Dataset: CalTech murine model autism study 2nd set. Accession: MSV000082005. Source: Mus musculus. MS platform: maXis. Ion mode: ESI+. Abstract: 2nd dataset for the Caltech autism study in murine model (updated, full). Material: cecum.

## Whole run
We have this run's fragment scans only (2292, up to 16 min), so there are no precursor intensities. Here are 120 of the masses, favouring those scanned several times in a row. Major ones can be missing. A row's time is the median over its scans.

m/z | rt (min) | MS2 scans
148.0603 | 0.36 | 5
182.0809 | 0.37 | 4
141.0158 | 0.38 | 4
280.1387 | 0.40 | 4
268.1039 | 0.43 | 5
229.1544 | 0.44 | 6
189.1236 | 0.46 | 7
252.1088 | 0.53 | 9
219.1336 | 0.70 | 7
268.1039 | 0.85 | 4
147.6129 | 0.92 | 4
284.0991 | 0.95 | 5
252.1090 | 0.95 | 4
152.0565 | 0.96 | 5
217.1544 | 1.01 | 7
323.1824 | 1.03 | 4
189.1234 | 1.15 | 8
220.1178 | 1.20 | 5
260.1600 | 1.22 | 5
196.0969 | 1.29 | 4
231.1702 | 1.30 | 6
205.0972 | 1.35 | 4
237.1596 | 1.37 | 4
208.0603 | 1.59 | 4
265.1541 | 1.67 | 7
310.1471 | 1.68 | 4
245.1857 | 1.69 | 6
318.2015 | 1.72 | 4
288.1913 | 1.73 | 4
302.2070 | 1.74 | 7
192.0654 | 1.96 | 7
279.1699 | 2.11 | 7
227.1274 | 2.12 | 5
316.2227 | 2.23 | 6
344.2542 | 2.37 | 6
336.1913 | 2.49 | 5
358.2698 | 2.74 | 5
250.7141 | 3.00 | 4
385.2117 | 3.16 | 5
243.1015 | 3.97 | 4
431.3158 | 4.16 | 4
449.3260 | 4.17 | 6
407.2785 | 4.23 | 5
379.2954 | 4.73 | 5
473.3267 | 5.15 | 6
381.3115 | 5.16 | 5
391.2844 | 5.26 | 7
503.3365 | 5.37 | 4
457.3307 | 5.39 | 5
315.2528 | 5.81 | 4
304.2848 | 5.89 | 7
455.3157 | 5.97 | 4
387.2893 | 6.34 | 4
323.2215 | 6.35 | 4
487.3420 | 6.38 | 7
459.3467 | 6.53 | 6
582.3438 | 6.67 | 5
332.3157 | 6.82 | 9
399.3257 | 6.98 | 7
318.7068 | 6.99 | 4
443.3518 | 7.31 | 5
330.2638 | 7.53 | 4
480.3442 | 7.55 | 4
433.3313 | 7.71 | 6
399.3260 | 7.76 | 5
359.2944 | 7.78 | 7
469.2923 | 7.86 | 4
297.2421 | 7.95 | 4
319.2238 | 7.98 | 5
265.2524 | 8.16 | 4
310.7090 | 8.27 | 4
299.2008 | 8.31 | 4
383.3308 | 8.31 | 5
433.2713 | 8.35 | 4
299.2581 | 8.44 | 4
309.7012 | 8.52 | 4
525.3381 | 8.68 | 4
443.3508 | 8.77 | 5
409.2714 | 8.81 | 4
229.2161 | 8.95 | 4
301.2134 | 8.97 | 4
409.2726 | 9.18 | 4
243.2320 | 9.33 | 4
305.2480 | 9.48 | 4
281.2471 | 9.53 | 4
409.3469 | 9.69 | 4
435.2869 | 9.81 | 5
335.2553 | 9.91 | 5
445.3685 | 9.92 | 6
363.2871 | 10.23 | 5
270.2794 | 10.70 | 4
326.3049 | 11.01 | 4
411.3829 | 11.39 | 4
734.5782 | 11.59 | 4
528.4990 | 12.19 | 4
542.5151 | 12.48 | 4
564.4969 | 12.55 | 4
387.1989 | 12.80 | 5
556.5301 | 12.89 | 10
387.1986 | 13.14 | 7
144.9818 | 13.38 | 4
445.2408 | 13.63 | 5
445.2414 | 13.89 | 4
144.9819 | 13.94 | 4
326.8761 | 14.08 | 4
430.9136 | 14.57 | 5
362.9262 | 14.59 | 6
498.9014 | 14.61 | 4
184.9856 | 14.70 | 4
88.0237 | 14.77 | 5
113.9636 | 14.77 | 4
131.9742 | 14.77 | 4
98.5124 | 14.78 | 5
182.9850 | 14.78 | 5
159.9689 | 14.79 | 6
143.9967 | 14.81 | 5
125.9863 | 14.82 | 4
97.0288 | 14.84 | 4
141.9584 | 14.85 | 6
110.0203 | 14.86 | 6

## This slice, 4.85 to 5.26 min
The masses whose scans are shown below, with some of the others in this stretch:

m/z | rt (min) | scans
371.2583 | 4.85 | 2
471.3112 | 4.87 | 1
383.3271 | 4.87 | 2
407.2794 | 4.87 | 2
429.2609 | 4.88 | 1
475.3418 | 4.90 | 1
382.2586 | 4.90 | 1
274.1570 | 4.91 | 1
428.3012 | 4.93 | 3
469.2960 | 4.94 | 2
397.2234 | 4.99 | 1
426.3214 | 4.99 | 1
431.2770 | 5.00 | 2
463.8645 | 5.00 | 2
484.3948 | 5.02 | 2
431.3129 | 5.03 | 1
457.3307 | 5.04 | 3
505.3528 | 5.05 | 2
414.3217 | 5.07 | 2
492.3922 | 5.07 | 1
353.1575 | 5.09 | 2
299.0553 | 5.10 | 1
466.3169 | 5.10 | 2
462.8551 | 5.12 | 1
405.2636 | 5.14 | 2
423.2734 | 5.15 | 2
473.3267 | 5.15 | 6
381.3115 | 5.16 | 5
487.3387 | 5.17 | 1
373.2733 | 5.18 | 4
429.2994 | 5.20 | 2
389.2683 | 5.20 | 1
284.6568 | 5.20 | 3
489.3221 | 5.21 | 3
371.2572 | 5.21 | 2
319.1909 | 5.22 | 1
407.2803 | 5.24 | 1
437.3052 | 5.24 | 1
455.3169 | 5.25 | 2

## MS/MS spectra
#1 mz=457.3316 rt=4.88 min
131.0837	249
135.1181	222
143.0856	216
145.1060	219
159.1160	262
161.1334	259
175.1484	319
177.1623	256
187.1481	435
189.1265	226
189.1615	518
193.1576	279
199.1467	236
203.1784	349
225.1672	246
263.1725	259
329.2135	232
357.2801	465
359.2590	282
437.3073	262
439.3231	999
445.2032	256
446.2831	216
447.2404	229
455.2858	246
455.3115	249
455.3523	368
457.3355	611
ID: Composition C29H45O4+; not identified further. Estimated probability 0.91.
Peak formulas, by exact mass:
m/z 457.3355 C29H45O4+ precursor
m/z 439.3231 C29H43O3+ loss of H2O
m/z 359.2590 C23H35O3+ loss of C6H10O
m/z 357.2801 C24H37O2+ loss of C5H8O2
m/z 329.2135 C21H29O3+ loss of C8H16O
m/z 203.1784 C15H23+
m/z 199.1467 C15H19+
m/z 193.1576 C13H21O+
m/z 189.1265 C13H17O+
m/z 187.1481 C14H19+
m/z 175.1484 C13H19+
m/z 161.1334 C12H17+
m/z 159.1160 C12H15+
m/z 143.0856 C11H11+
m/z 135.1181 C10H15+

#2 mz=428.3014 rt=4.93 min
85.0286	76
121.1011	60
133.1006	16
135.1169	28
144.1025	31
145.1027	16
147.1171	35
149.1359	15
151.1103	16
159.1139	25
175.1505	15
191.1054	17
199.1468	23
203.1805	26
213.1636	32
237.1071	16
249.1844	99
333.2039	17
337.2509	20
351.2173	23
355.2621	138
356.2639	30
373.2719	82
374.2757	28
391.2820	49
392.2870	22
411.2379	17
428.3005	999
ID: Fragments are those of a acylcarnitine. Mass fits CAR 16:2;O2, C23H41NO6, as [M+H]+.
Peak formulas, by exact mass:
m/z 428.3005 C23H42NO6+ precursor
m/z 351.2173 C20H31O5+
m/z 333.2039 C20H29O4+
m/z 249.1844 C16H25O2+ loss of C7H17NO4
m/z 213.1636 C16H21+
m/z 203.1805 C15H23+
m/z 199.1468 C15H19+
m/z 191.1054 C12H15O2+
m/z 147.1171 C11H15+
m/z 144.1025 C7H14NO2+
m/z 135.1169 C10H15+
m/z 133.1006 C10H13+
m/z 121.1011 C9H13+
m/z 85.0286 C4H5O2+

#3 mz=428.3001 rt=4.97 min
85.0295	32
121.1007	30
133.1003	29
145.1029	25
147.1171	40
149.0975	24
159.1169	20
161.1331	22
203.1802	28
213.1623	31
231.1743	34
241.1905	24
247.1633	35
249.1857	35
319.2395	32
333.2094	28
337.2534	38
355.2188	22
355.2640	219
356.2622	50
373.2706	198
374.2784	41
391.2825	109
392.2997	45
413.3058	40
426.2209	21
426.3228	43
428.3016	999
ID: Ion formula probably C23H42NO6+. This scan alone may not settle the call.

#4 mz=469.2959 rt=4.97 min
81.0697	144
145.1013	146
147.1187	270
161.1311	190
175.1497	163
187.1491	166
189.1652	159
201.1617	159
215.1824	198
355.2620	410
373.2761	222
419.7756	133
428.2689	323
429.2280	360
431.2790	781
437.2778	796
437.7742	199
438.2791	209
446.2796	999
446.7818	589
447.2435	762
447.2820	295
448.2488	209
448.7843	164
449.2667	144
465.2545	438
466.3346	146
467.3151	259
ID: Fragments with one fitting formula: 145.1013 C11H13+, 81.0697 C6H9+.

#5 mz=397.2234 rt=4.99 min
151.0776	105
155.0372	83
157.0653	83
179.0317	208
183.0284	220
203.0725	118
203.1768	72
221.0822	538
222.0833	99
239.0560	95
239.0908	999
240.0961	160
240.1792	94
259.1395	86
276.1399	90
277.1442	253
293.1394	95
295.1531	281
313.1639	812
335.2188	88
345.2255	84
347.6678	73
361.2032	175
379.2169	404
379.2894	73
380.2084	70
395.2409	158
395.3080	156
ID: Ion C21H33O7+, likely [M+H]+ of C21H32O7; structure open. Estimated probability 0.83.
Peak formulas, by exact mass:
m/z 361.2032 C21H29O5+ loss of 2 H2O
m/z 313.1639 C16H25O6+ loss of C5H8O
m/z 295.1531 C16H23O5+ loss of C5H10O2
m/z 293.1394 C16H21O5+ loss of C5H12O2
m/z 277.1442 C16H21O4+ loss of C5H12O3
m/z 239.0908 C12H15O5+ loss of C9H18O2
m/z 239.0560 C11H11O6+ loss of C10H22O
m/z 221.0822 C12H13O4+ loss of C9H20O3
m/z 183.0284 C8H7O5+
m/z 157.0653 C11H9O+

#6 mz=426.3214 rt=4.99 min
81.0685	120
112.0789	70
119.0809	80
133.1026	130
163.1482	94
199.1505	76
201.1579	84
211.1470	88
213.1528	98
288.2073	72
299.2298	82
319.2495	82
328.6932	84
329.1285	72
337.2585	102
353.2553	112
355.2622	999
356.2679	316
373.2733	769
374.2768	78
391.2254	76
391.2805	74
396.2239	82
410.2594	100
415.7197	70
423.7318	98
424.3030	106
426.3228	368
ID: Ion C24H44NO5+, likely [M+NH4]+ of C24H40O5; structure open. Estimated probability 0.78.
Candidates for C24H40O5 [M+NH4]+, with the chance of each:
cholic acid, CC(CCC(=O)O)C1CCC2C3C(O)CC4CC(O)CCC4(C)C3CC(O)C12C (25%)
1,3,12-Trihydroxycholan-24-oic acid, CC(CCC(=O)O)C1CCC2C3CCC4CC(O)CC(O)C4(C)C3CC(O)C12C (9%)
1beta,3alpha,7alpha-Trihydroxy-5beta-cholan-24-oic Acid, CC(CCC(=O)O)C1CCC2C3C(O)CC4CC(O)CC(O)C4(C)C3CCC12C (6%)
CC(CCC(=O)O)C1C(O)CC2C3C(O)CC4CCCCC4(C)C3CC(O)C21C (3%)
none of these (57%)
Peak formulas, by exact mass:
m/z 426.3228 C24H44NO5+ precursor
m/z 373.2733 C24H37O3+ loss of 2 H2O + NH3
m/z 355.2622 C24H35O2+
m/z 353.2553 C20H35NO4+•
m/z 319.2495 C17H35O5+ loss of C7H9N
m/z 211.1470 C16H19+
m/z 163.1482 C12H19+

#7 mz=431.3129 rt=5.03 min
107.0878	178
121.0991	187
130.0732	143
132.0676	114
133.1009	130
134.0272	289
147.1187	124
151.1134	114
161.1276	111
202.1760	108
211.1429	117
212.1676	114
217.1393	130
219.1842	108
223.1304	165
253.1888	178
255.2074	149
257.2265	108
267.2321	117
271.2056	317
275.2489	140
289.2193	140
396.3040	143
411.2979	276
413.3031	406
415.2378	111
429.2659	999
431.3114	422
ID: Ion formula probably C27H43O4+. This scan alone may not settle the call. Much of the strong signal is not assigned to this ion.

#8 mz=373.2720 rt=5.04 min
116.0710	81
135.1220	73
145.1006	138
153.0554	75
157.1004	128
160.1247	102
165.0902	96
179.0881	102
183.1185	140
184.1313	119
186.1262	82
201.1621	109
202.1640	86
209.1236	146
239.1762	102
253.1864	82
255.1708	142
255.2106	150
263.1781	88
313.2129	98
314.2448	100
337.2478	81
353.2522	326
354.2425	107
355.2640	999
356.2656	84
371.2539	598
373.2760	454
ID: Composition C24H37O3+; not identified further. This scan alone may not settle the call.

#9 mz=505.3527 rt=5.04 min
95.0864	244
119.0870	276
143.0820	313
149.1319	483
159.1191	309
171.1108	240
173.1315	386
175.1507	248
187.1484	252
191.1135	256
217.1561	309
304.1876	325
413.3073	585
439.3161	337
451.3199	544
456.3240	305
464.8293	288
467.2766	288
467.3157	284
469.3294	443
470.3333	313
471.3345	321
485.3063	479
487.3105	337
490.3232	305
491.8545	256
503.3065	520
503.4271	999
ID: Ion formula probably C30H49O6+. Much of the strong signal is not assigned to this ion.

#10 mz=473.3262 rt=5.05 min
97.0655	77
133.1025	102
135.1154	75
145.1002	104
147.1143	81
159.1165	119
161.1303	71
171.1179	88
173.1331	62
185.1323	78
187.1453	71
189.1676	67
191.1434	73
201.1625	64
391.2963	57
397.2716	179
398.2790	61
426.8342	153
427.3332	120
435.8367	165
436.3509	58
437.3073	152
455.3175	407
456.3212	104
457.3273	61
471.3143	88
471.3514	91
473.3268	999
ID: Composition C29H45O5+; not identified further. Estimated probability 1.00.
Peak formulas, by exact mass:
m/z 473.3268 C29H45O5+ precursor
m/z 455.3175 C29H43O4+ loss of H2O
m/z 437.3073 C29H41O3+ loss of 2 H2O
m/z 398.2790 C26H38O3+•
m/z 397.2716 C26H37O3+ loss of C3H8O2
m/z 201.1625 C15H21+
m/z 191.1434 C13H19O+
m/z 185.1323 C14H17+
m/z 173.1331 C13H17+
m/z 171.1179 C13H15+
m/z 159.1165 C12H15+
m/z 145.1002 C11H13+
m/z 133.1025 C10H13+
m/z 97.0655 C6H9O+

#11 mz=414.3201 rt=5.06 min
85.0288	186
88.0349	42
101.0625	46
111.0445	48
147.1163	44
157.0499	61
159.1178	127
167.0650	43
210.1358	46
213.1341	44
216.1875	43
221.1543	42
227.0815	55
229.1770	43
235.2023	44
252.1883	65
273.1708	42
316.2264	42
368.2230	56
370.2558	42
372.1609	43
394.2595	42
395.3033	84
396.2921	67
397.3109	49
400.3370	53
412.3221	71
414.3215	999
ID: Ion formula probably C23H44NO5+. This scan alone may not settle the call.

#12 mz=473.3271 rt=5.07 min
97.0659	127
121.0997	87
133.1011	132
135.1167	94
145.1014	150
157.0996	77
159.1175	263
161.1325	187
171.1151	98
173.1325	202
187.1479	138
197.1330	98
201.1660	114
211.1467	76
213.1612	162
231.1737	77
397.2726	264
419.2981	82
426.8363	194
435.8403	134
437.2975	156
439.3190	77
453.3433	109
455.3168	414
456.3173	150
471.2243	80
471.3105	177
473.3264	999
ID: Composition C29H45O5+; not identified further. Estimated probability 1.00.
Peak formulas, by exact mass:
m/z 473.3264 C29H45O5+ precursor
m/z 455.3168 C29H43O4+ loss of H2O
m/z 397.2726 C26H37O3+ loss of C3H8O2
m/z 231.1737 C16H23O+
m/z 211.1467 C16H19+
m/z 197.1330 C15H17+
m/z 187.1479 C14H19+
m/z 173.1325 C13H17+
m/z 161.1325 C12H17+
m/z 159.1175 C12H15+
m/z 145.1014 C11H13+
m/z 135.1167 C10H15+
m/z 133.1011 C10H13+
m/z 97.0659 C6H9O+

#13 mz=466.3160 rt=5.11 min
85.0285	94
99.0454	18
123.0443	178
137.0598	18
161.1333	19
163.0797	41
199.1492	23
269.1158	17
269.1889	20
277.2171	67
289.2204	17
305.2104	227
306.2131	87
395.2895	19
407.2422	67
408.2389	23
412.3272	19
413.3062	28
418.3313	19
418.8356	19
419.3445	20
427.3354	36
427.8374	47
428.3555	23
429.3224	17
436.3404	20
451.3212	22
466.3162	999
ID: Ion formula probably C26H44NO6+. Estimated probability 0.82.
Peak formulas, by exact mass:
m/z 466.3162 C26H44NO6+ precursor
m/z 408.2389 C22H34NO6+ loss of C4H10
m/z 407.2422 C23H35O6+ loss of C3H9N
m/z 305.2104 C19H29O3+ loss of C7H15NO3
m/z 277.2171 C18H29O2+ loss of C8H15NO4
m/z 199.1492 C15H19+
m/z 161.1333 C12H17+
m/z 137.0598 C8H9O2+
m/z 123.0443 C7H7O2+
m/z 99.0454 C5H7O2+
m/z 85.0285 C4H5O2+

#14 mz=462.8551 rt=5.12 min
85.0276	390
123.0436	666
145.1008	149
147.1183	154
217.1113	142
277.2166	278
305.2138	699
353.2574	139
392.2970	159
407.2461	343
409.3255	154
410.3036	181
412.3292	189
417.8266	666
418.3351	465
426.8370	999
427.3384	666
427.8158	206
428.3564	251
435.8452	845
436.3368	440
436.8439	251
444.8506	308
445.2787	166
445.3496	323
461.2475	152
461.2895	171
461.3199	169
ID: Neutral losses: HCN to 435.8452, H2O + NH3 to 427.8158. Fragments with one fitting formula: 145.1008 C11H13+.

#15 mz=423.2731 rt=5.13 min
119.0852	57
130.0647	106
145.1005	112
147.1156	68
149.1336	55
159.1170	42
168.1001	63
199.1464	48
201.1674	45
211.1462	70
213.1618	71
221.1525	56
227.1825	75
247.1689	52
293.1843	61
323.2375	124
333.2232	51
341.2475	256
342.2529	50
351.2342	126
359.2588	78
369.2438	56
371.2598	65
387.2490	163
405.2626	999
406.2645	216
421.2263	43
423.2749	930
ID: Ion C24H39O6+, likely [M+H]+ of C24H38O6; structure open. Estimated probability 0.89.
Peak formulas, by exact mass:
m/z 423.2749 C24H39O6+ precursor
m/z 405.2626 C24H37O5+ loss of H2O
m/z 369.2438 C24H33O3+ loss of 3 H2O
m/z 359.2588 C23H35O3+ loss of CH2O2 + H2O
m/z 351.2342 C24H31O2+
m/z 341.2475 C23H33O2+
m/z 333.2232 C24H29O+
m/z 323.2375 C23H31O+
m/z 247.1689 C16H23O2+ loss of C8H16O4
m/z 221.1525 C14H21O2+
m/z 159.1170 C12H15+
m/z 149.1336 C11H17+
m/z 145.1005 C11H13+
m/z 119.0852 C9H11+

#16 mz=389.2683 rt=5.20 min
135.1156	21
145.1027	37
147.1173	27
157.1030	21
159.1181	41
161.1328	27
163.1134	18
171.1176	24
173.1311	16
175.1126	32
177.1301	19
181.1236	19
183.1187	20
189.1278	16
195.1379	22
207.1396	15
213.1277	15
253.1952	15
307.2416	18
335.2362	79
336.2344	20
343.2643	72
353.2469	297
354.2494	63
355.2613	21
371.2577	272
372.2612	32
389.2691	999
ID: Composition C24H37O4+; not identified further. Estimated probability 1.00. Likely class: Steroids and steroid derivatives.
Peak formulas, by exact mass:
m/z 389.2691 C24H37O4+ precursor
m/z 371.2577 C24H35O3+ loss of H2O
m/z 353.2469 C24H33O2+ loss of 2 H2O
m/z 343.2643 C23H35O2+ loss of CH2O2
m/z 335.2362 C24H31O+ loss of 3 H2O
m/z 307.2416 C23H31+
m/z 253.1952 C19H25+ loss of C5H12O4
m/z 213.1277 C15H17O+ loss of C9H20O3
m/z 207.1396 C13H19O2+ loss of C11H18O2
m/z 195.1379 C12H19O2+ loss of C12H18O2
m/z 189.1278 C13H17O+
m/z 181.1236 C11H17O2+
m/z 175.1126 C12H15O+
m/z 171.1176 C13H15+
m/z 161.1328 C12H17+
m/z 159.1181 C12H15+
m/z 147.1173 C11H15+

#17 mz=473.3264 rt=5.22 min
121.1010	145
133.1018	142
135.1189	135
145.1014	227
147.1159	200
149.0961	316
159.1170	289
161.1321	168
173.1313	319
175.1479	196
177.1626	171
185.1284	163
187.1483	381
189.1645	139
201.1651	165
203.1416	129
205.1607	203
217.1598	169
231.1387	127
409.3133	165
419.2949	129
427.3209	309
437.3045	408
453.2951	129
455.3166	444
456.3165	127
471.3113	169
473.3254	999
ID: Composition C29H45O5+; not identified further. Estimated probability 0.99.
Peak formulas, by exact mass:
m/z 473.3254 C29H45O5+ precursor
m/z 455.3166 C29H43O4+ loss of H2O
m/z 437.3045 C29H41O3+ loss of 2 H2O
m/z 427.3209 C28H43O3+ loss of CH2O2
m/z 419.2949 C29H39O2+ loss of 3 H2O
m/z 409.3133 C28H41O2+ loss of CH2O2 + H2O
m/z 231.1387 C15H19O2+
m/z 217.1598 C15H21O+
m/z 203.1416 C14H19O+
m/z 201.1651 C15H21+
m/z 189.1645 C14H21+
m/z 187.1483 C14H19+
m/z 177.1626 C13H21+
m/z 175.1479 C13H19+
m/z 173.1313 C13H17+
m/z 161.1321 C12H17+
m/z 159.1170 C12H15+
m/z 149.0961 C10H13O+
m/z 147.1159 C11H15+
m/z 145.1014 C11H13+
m/z 133.1018 C10H13+
m/z 121.1010 C9H13+

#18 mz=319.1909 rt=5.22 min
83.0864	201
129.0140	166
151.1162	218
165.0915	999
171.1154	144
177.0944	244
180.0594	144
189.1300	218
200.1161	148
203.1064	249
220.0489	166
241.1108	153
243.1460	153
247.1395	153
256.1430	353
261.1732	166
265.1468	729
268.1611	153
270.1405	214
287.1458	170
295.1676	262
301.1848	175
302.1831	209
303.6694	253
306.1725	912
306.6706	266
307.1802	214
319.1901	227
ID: Ion formula probably C19H27O4+. Much of the strong signal is not assigned to this ion.

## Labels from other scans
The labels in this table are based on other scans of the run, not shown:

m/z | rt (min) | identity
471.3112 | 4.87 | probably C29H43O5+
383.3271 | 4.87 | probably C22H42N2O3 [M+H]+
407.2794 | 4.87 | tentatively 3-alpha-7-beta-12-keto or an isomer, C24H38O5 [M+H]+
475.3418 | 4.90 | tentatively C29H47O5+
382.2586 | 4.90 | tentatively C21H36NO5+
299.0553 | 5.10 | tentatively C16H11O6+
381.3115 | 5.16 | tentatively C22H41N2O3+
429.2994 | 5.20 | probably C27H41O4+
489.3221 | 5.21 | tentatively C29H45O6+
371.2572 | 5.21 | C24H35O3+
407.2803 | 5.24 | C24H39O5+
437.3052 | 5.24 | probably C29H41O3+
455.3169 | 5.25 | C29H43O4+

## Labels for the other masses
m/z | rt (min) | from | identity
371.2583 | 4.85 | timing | probably [M+H-2H2O]+ of the molecule that gives 407.2794 (tentatively 3-alpha-7-beta-12-keto or an isomer)
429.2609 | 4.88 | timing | probably [M+Na]+ of the molecule that gives 407.2794 (tentatively 3-alpha-7-beta-12-keto or an isomer)
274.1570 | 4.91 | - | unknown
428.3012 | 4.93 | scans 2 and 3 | CAR 16:2;O2, C23H41NO6 [M+H]+
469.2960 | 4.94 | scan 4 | unknown
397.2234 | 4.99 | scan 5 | probably C21H32O7 [M+H]+
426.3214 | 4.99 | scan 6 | probably C24H40O5 [M+NH4]+
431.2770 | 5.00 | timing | probably [M+Na]+ of the molecule that gives 426.3214 (C24H40O5)
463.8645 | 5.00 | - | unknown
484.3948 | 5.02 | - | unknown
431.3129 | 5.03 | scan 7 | tentatively C27H43O4+ (the spectrum may be mixed)
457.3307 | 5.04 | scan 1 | C29H45O4+
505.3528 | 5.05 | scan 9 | tentatively C30H49O6+ (the spectrum may be mixed)
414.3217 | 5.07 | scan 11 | tentatively C23H44NO5+
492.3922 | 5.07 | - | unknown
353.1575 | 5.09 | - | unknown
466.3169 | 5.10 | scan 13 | tentatively C26H44NO6+
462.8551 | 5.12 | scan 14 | unknown
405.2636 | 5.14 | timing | probably [M+H-H2O]+ of the molecule that gives 423.2734 (C24H38O6)
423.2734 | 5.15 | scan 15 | probably C24H38O6 [M+H]+
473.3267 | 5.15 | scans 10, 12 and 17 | C29H45O5+
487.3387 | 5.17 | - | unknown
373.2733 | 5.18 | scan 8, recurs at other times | probably C24H37O3+ (perhaps background, or a peak's tail)
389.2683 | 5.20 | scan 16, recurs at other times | C24H37O4+ (perhaps background, or a peak's tail)
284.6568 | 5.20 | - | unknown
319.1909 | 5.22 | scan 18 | tentatively C19H27O4+ (the spectrum may be mixed)

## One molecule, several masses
- At 4.87 min, 3 masses probably come from one molecule, tentatively 3-alpha-7-beta-12-keto or an isomer (C24H38O5): 407.2794 [M+H]+, 429.2609 [M+Na]+ and 371.2583 [M+H-2H2O]+.
- At 4.99 min, 2 masses probably come from one molecule, C24H40O5: 426.3214 [M+NH4]+ and 431.2770 [M+Na]+.
- At 5.15 min, 2 masses probably come from one molecule, C24H38O6: 423.2734 [M+H]+ and 405.2636 [M+H-H2O]+.